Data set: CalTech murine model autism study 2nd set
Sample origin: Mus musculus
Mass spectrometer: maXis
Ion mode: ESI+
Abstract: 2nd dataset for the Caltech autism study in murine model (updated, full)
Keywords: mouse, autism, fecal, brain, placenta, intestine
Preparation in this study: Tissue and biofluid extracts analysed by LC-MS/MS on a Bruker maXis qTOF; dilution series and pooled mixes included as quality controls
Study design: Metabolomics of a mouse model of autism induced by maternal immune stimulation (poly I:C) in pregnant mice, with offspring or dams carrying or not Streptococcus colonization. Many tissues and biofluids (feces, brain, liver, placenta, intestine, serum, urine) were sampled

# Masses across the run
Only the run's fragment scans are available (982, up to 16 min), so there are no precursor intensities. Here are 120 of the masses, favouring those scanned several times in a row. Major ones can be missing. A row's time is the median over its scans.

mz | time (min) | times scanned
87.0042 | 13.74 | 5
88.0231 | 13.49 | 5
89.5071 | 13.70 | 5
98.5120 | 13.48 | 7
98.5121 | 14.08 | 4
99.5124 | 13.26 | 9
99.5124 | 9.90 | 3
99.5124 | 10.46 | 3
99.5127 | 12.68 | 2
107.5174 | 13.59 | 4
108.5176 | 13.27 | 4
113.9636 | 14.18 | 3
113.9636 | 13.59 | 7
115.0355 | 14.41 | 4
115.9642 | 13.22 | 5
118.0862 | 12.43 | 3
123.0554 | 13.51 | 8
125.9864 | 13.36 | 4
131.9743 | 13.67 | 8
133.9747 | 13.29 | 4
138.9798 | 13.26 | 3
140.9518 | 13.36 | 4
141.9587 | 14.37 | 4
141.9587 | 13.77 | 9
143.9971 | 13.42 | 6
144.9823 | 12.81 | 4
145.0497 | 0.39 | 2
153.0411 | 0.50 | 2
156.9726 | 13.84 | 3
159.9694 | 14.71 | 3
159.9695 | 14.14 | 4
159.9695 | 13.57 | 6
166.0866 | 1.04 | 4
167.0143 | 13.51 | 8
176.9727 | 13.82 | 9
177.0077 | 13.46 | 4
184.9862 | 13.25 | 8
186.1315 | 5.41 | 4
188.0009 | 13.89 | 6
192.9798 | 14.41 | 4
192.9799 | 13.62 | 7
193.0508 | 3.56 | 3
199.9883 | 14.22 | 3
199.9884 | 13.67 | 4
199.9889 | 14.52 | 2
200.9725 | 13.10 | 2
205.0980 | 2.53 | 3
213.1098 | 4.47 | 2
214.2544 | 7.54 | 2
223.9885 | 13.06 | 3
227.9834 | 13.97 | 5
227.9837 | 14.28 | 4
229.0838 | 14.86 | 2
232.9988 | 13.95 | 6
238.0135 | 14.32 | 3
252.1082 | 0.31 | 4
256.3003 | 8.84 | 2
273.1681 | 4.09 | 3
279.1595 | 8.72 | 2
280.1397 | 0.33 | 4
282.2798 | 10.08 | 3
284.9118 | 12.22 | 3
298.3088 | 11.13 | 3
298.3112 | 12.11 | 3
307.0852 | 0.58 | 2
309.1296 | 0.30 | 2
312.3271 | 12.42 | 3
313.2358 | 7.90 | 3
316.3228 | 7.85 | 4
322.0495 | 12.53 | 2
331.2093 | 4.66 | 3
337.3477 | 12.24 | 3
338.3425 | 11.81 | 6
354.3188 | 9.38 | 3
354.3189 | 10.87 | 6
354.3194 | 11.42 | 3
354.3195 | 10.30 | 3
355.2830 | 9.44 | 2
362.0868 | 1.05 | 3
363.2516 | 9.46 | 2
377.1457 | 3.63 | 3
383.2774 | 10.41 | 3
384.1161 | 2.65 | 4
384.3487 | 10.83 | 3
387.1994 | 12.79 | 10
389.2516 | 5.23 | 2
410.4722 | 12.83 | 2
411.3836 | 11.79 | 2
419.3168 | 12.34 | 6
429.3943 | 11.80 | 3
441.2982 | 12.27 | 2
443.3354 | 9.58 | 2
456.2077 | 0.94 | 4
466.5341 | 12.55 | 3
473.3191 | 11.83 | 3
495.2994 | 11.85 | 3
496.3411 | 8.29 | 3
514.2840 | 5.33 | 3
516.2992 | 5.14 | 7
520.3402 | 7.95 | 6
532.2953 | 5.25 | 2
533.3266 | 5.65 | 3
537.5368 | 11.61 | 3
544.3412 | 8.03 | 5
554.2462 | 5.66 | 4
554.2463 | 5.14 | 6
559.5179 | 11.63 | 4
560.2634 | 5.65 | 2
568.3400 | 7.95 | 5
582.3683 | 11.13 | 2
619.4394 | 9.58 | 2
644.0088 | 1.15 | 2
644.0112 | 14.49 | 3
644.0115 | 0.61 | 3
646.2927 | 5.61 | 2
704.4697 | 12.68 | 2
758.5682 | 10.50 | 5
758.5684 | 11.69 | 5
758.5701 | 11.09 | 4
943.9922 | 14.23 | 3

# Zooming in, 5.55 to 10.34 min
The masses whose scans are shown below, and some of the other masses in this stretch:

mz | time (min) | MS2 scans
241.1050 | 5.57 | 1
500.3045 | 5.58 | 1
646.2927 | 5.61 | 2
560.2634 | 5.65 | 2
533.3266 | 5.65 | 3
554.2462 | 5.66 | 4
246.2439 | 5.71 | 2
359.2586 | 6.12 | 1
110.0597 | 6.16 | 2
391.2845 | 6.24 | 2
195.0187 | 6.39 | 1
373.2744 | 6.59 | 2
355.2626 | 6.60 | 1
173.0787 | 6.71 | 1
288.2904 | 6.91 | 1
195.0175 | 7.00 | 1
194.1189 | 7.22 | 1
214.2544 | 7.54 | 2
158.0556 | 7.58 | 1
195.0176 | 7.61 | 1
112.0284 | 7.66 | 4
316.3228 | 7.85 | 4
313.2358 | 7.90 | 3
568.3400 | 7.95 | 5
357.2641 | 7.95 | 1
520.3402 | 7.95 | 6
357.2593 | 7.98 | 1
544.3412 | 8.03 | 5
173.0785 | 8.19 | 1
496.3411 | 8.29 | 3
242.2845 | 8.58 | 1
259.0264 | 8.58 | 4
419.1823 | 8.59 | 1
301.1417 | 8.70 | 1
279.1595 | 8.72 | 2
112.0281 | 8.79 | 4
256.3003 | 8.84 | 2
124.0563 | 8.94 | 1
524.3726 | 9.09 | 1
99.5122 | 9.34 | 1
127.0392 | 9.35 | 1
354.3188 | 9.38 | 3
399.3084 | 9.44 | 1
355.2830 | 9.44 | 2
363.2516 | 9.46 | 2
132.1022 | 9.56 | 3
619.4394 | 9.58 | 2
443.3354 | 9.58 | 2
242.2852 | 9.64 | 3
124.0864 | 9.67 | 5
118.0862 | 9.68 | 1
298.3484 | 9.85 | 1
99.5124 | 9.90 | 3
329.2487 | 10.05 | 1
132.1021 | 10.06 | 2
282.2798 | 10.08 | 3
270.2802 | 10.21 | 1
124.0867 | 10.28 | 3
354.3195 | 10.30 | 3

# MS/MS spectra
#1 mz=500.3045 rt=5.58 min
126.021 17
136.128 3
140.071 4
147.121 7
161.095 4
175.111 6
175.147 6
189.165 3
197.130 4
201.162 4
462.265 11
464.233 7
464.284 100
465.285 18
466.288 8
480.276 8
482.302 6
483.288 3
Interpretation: Ion C26H46NO6S+, likely [M+H]+ of C26H45NO6S; structure open. Confidence 0.91. Class: Steroids and steroid derivatives.
Candidates for C26H45NO6S [M+H]+, with the chance of each: Taurodeoxycholic acid, CC(CCC(=O)NCCS(=O)(=O)O)C1CCC2C3CCC4CC(O)CCC4(C)C3CC(O)C12C (34%) | Taurochenodeoxycholic acid, CC(CCC(=O)NCCS(=O)(=O)O)C1CCC2C3C(O)CC4CC(O)CCC4(C)C3CCC12C (8%) | CC(CCC(=O)NCCS(=O)(=O)O)C1CCC2C1C(C)CC1C2C(O)CC2CC(O)CCC21C (4%) | not listed (54%)
Fragment ions: 464.284 C26H42NO4S+ (2 H2O lost) | 175.147 C13H19+ | 175.111 C12H15O+ | 147.121 C8H19S+ | 126.021 C2H8NO3S+

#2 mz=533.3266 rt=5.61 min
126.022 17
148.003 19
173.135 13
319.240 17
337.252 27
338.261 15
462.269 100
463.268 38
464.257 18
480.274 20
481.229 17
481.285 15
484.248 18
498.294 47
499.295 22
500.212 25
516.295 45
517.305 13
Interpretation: [M+NH4]+ of C26H45NO7S; probably Taurocholic acid, CC(CCC(=O)NCCS(=O)(=O)O)C1CCC2C3C(O)CC4CC(O)CCC4(C)C3CC(O)C12C or a near isomer. Confidence 0.79.
Candidates for C26H45NO7S [M+NH4]+, with the chance of each: Taurocholic acid, CC(CCC(=O)NCCS(=O)(=O)O)C1CCC2C3C(O)CC4CC(O)CCC4(C)C3CC(O)C12C (30%) | CC(CCC(=O)NCCS(=O)(=O)O)C1CCC2C3(O)CCC4CC(O)CCC4(C)C3CC(O)C12C (9%) | CC(CCC(=O)NCCS(=O)(=O)O)C1CCC2C3C(O)CC4CC(O)CCC4(C)C3(O)CCC12C (5%) | CC1CC(O)CC2CC(O)C3C(CC(O)C4(C)C(C(C)CCC(=O)NCCS(=O)(=O)O)CCC34)C12 (5%) | CC(CCC(=O)NCCS(=O)(=O)O)C1C(O)CC2C3C(O)CC4CC(O)CCC4(C)C3CCC21C (4%) | not listed (47%)
Fragment ions: 517.305 C26H47NO7S+• | 481.285 C26H43NO5S+• | 462.269 C26H40NO4S+ | 338.261 C24H34O+• | 173.135 C10H21S+ | 126.022 C2H8NO3S+

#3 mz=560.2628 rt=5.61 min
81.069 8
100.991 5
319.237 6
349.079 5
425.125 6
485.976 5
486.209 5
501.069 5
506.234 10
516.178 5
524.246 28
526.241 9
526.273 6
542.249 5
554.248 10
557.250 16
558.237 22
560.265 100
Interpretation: Appears at about the same time as scan 2, and the two masses fit one molecule, C26H45NO7S, as [M+NH4]+ there and [M+2Na-H]+ here. Going by this scan only: Losses from the precursor: H2S to 526.273, 3 H2O to 506.234.

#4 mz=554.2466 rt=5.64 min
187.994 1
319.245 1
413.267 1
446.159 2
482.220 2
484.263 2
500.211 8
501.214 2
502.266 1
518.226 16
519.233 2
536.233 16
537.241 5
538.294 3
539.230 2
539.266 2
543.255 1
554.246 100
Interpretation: Losses from the precursor: 2 H2O to 518.226. Ranked ion formulas (unconfirmed): C27H42NO7P2+, score 0.81. The first would be C27H41NO7P2 as [M+H]+. If C27H42NO7P2+: peaks explained: 536.233 C27H40NO6P2+, 518.226 C27H38NO5P2+, 500.211 C27H36NO4P2+, 482.220 C24H38NO5P2+, 413.267 C26H37O4+, 319.245 C24H31+.

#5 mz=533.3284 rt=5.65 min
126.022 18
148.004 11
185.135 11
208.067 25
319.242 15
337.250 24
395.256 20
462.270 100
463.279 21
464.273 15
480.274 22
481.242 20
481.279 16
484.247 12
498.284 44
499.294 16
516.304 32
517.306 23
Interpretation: [M+NH4]+ of C26H45NO7S; probably Taurocholic acid, CC(CCC(=O)NCCS(=O)(=O)O)C1CCC2C3C(O)CC4CC(O)CCC4(C)C3CC(O)C12C or a near isomer. Confidence 0.80.
Candidates for C26H45NO7S [M+NH4]+, with the chance of each: Taurocholic acid, CC(CCC(=O)NCCS(=O)(=O)O)C1CCC2C3C(O)CC4CC(O)CCC4(C)C3CC(O)C12C (31%) | CC(CCC(=O)NCCS(=O)(=O)O)C1CCC2C3(O)CCC4CC(O)CCC4(C)C3CC(O)C12C (9%) | CC(CCC(=O)NCCS(=O)(=O)O)C1CCC2C3C(O)CC4CC(O)CCC4(C)C3(O)CCC12C (5%) | CC1CC(O)CC2CC(O)C3C(CC(O)C4(C)C(C(C)CCC(=O)NCCS(=O)(=O)O)CCC34)C12 (5%) | CC(CCC(=O)NCCS(=O)(=O)O)C1C(O)CC2C3C(O)CC4CC(O)CCC4(C)C3CCC21C (4%) | not listed (46%)
Fragment ions: 517.306 C26H47NO7S+• | 516.304 C26H46NO7S+ (NH3 lost) | 499.294 C26H45NO6S+• | 463.279 C26H41NO4S+• | 462.270 C26H40NO4S+ | 337.250 C19H33N2O3+ | 208.067 C10H12N2OS+• | 185.135 C11H21S+ | 126.022 C2H8NO3S+

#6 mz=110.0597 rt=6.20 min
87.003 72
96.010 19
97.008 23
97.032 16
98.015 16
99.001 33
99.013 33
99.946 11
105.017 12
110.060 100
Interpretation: Ion formula probably C6H8NO+. Some main peaks are unassigned, so the spectrum may be mixed.

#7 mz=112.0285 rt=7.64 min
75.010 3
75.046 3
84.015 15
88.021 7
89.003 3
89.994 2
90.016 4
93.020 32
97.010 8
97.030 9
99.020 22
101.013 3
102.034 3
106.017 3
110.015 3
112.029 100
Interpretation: Unknown.

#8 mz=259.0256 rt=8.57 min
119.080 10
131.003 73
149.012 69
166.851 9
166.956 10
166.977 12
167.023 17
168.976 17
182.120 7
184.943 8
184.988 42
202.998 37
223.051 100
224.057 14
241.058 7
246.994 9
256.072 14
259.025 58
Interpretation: Reads as metal adduct ion. Confidence 0.63.

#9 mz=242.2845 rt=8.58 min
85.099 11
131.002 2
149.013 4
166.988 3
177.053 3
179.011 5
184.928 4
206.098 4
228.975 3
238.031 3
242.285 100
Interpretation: Ion formula C16H36N+; adduct and structure open.

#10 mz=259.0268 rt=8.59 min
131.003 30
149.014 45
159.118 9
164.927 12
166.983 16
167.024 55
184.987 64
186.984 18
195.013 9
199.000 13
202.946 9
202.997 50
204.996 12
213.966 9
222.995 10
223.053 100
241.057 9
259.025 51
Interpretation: Reads as metal adduct ion. Confidence 0.63.

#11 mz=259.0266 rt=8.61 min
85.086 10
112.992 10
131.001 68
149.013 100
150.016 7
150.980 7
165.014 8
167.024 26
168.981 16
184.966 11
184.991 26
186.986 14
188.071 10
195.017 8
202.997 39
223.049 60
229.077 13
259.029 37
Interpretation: Reads as metal adduct ion. Confidence 0.63.

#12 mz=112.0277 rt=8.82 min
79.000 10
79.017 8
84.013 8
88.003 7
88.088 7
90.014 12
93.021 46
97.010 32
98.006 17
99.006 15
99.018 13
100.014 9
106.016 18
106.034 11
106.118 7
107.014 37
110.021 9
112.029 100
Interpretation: No annotation.

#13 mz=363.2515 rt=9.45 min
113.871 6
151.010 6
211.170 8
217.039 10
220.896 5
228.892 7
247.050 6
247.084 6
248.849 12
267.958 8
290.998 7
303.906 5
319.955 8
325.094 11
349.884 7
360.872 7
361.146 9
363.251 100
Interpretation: Ion formula probably C20H36NaO4+. Another ion of the same compound would help confirm this.

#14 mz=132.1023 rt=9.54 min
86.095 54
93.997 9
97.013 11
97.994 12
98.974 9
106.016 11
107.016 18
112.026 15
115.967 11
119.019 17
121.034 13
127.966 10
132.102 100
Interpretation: Ion C6H14NO2+, likely [M+H]+ of C6H13NO2; structure open.

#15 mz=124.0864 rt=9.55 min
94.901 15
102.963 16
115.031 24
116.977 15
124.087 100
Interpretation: Ion formula probably C6H10N3+. This scan alone may not settle the call.

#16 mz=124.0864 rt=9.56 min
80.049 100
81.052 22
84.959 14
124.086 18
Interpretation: Ion C6H10N3+, likely [M+H]+ of C6H9N3; structure open. Confidence 0.79.
Fragment ions: 124.086 C6H10N3+ precursor | 80.049 C5H6N+ (CH4N2 lost)

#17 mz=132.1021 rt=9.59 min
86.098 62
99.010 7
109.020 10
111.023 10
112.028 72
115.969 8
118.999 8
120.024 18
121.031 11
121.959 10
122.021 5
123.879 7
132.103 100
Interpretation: Ion formula C6H14NO2+; adduct and structure open.

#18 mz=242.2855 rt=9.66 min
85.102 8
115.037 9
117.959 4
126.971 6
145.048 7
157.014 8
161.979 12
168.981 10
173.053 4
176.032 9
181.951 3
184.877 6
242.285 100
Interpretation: Ion formula probably C16H36N+. This scan alone may not settle the call.

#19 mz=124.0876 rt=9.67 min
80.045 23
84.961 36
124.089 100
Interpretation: Ion formula probably C6H10N3+. This scan alone may not settle the call.

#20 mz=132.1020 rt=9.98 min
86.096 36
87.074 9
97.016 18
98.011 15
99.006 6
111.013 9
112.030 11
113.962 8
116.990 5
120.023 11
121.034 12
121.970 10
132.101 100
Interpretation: Ion C6H14NO2+, likely [M+H]+ of C6H13NO2; structure open.

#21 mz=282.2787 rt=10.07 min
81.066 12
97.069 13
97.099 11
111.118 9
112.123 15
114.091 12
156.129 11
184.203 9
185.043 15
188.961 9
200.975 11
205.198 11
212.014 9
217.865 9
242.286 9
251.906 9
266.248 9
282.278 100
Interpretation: Ion formula probably C18H36NO+.

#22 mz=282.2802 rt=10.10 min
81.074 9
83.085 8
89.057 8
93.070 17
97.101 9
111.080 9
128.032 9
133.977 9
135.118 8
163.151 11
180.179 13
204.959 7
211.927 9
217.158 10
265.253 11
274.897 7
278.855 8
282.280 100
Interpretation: Ion formula probably C18H36NO+.

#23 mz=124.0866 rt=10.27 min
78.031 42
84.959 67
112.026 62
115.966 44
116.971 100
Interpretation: Ion formula C6H10N3+; adduct and structure open. This scan alone may not settle the call.

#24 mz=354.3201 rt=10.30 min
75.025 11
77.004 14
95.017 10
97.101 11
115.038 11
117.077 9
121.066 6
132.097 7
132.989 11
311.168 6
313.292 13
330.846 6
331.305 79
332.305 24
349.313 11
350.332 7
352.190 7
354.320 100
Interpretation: No annotation.

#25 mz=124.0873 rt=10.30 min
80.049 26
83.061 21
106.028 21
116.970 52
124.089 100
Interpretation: Ion formula C6H10N3+; adduct and structure open.

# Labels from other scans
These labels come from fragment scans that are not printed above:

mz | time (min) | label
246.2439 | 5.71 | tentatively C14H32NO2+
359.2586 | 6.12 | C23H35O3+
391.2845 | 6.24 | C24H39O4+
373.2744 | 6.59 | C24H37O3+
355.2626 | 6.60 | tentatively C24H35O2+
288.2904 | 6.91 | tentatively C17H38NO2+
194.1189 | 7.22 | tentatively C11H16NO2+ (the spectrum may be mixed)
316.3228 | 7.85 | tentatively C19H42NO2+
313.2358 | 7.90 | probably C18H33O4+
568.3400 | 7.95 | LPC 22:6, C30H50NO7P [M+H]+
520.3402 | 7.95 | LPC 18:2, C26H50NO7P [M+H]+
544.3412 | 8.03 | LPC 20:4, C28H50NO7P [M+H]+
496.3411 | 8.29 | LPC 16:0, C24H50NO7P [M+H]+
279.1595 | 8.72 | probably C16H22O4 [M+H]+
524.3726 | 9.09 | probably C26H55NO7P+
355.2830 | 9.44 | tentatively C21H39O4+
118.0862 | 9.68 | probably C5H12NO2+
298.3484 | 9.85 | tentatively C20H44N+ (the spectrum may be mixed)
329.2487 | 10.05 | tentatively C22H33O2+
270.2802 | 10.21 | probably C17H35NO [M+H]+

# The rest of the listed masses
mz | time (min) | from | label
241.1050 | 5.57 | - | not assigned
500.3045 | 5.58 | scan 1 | probably C26H45NO6S [M+H]+
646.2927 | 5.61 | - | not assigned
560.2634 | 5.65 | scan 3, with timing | probably [M+2Na-H]+ of the molecule that gives 533.3266 (likely Taurocholic acid or an isomer)
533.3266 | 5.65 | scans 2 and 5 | likely Taurocholic acid or an isomer, C26H45NO7S [M+NH4]+
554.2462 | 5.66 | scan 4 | not assigned
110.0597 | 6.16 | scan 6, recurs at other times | tentatively C6H8NO+ (the spectrum may be mixed) (perhaps background, or a peak's tail)
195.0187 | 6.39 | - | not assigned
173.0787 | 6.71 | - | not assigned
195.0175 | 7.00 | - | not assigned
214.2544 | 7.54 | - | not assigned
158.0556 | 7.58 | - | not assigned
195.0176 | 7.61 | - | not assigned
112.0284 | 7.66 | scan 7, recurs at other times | not assigned (perhaps background, or a peak's tail)
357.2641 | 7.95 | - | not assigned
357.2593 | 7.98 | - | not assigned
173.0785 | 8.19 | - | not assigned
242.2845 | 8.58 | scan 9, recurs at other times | probably C16H36N+ (perhaps background, or a peak's tail)
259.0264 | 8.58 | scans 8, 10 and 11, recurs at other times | probably a metal adduct ion (perhaps background, or a peak's tail)
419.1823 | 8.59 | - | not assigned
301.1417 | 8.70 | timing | probably [M+Na]+ of the molecule that gives 279.1595 (C16H22O4)
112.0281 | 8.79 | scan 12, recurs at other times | not assigned (perhaps background, or a peak's tail)
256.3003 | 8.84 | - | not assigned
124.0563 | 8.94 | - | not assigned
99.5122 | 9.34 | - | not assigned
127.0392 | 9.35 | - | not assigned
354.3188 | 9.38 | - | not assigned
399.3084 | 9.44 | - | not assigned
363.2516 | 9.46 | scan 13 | tentatively C20H36NaO4+
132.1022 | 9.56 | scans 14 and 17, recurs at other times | probably C6H13NO2 [M+H]+ (perhaps background, or a peak's tail)
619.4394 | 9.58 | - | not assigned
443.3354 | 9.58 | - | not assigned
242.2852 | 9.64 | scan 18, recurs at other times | tentatively C16H36N+ (perhaps background, or a peak's tail)
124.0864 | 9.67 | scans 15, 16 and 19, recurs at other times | probably C6H9N3 [M+H]+ (perhaps background, or a peak's tail)
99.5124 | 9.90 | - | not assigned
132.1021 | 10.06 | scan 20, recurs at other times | probably C6H13NO2 [M+H]+ (perhaps background, or a peak's tail)
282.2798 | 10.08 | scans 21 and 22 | tentatively C18H36NO+
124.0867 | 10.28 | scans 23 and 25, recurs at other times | probably C6H10N3+ (perhaps background, or a peak's tail)
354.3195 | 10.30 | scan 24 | not assigned

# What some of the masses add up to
- At 5.65 min, 2 masses probably come from one molecule, likely Taurocholic acid or an isomer (C26H45NO7S): 533.3266 [M+NH4]+ and 560.2634 [M+2Na-H]+.
- At 8.72 min, 2 masses probably come from one molecule, C16H22O4: 279.1595 [M+H]+ and 301.1417 [M+Na]+.